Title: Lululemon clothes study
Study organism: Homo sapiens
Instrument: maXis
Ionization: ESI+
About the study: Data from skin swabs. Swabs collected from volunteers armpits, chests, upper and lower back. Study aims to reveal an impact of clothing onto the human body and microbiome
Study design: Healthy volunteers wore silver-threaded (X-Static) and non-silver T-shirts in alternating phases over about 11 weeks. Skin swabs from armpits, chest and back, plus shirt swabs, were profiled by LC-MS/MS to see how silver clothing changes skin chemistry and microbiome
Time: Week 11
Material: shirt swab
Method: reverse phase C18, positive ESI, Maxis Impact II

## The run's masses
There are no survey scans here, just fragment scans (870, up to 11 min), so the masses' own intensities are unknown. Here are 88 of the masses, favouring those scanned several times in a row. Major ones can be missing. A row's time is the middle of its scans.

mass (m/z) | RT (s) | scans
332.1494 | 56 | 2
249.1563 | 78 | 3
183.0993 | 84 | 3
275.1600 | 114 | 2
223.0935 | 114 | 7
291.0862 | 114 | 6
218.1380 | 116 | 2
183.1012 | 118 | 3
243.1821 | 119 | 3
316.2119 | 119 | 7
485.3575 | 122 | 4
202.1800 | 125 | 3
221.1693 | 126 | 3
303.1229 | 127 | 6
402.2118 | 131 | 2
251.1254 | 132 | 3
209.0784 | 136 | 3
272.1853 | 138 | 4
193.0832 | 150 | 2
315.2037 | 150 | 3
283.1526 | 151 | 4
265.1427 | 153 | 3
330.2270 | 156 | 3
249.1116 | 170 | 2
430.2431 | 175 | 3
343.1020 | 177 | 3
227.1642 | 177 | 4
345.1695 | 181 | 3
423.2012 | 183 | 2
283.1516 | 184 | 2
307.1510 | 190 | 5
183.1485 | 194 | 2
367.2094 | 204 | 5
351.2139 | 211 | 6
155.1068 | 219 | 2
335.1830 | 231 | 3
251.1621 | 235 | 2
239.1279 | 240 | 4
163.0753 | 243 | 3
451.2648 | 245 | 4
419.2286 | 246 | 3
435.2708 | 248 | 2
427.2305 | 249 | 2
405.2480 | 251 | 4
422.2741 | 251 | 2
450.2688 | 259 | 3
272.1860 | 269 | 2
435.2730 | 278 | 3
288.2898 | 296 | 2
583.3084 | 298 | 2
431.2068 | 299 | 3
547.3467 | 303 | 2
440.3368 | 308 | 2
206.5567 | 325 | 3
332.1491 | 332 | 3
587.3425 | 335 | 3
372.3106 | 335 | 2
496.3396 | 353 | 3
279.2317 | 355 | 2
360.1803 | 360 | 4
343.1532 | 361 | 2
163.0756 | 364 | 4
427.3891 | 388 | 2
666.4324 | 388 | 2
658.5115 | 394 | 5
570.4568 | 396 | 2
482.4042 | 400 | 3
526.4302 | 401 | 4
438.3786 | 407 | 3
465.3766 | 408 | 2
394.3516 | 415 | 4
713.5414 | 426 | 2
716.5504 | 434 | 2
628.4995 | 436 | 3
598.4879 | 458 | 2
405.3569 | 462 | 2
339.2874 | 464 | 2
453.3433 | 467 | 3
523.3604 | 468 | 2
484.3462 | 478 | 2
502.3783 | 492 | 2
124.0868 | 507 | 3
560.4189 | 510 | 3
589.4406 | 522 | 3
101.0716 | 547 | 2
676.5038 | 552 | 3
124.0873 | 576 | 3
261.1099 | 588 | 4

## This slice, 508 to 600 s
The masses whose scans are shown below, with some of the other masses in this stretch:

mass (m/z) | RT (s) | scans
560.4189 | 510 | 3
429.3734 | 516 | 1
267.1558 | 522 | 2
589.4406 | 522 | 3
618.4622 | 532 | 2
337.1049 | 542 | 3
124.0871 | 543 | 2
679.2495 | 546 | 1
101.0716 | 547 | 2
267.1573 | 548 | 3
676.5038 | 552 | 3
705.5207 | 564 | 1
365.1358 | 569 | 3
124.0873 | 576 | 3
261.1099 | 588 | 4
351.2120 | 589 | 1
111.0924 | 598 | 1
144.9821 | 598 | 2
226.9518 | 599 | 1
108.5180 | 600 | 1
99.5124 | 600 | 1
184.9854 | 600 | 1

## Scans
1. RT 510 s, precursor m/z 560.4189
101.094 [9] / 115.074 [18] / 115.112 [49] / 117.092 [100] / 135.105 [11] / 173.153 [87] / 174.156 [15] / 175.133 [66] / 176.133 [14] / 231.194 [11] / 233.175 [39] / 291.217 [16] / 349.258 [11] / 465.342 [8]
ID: Tentative formulas, best first: C30H58NO8+ 0.16.

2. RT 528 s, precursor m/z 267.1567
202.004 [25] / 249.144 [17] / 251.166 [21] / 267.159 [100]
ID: Ion formula C13H24NaO4+; adduct and structure open. This scan alone may not settle the call.

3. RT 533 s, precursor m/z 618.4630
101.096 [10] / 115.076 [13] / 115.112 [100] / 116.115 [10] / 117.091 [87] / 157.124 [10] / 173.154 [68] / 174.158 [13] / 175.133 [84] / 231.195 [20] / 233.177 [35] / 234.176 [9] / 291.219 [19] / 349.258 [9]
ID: Not annotated.

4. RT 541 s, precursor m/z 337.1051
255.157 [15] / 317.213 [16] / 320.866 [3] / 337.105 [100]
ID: Ion formula C18H18NaO5+; adduct and structure open. Another ion of the same compound would help confirm this.

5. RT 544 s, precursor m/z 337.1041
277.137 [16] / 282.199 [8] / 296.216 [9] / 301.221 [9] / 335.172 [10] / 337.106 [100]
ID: Ion formula C18H18NaO5+; adduct and structure open. Another ion of the same compound would help confirm this.

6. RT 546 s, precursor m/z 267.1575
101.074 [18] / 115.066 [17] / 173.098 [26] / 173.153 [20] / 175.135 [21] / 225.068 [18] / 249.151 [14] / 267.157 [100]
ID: Best ion formula, uncertain: C15H23O4+. This scan alone may not settle the call.

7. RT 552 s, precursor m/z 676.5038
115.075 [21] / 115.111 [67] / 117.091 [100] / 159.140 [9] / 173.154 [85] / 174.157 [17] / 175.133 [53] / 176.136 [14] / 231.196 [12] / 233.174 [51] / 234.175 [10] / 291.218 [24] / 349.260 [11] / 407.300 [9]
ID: Small ions: 159.140 C9H19O2+.

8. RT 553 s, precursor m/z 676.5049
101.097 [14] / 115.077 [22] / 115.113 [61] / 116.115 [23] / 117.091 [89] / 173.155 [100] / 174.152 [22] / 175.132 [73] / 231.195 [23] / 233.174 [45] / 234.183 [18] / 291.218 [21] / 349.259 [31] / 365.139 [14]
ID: Small ions: 115.077 C6H11O2+. Tentative formulas, best first: C40H71NO5P+ 0.08.

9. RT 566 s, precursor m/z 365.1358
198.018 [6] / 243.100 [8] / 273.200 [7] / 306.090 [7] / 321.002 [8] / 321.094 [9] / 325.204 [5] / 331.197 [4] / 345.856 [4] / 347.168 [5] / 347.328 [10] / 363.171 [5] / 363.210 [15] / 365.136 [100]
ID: Best ion formula, uncertain: C20H22NaO5+. Another ion of the same compound would help confirm this.

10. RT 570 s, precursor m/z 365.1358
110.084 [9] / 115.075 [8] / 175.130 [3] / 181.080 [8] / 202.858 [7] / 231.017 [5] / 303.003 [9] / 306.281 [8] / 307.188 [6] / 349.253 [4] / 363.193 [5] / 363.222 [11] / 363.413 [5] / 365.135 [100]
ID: Best ion formula, uncertain: C20H22NaO5+. Another ion of the same compound would help confirm this.

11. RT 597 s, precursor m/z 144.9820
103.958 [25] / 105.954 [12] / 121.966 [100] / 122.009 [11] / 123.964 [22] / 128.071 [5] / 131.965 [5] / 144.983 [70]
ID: Reads as inorganic or metal-containing ion. (p = 0.80)

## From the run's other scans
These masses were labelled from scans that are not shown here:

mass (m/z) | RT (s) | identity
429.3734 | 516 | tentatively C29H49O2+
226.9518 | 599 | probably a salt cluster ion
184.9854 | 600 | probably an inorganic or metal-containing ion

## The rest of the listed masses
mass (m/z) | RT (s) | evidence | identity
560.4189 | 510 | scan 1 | not assigned
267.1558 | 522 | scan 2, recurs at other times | probably C13H24NaO4+ (perhaps background, or a peak's tail)
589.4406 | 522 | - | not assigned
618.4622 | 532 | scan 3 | not assigned
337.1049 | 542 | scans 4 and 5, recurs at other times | probably C18H18NaO5+ (perhaps background, or a peak's tail)
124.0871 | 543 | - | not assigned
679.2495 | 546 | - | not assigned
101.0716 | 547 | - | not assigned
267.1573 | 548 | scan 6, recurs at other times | tentatively C15H23O4+ (perhaps background, or a peak's tail)
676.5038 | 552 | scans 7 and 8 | not assigned
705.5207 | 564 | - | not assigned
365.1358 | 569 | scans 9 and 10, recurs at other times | tentatively C20H22NaO5+ (perhaps background, or a peak's tail)
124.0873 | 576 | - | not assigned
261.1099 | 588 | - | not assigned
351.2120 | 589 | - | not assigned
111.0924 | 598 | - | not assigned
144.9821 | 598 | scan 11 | probably an inorganic or metal-containing ion
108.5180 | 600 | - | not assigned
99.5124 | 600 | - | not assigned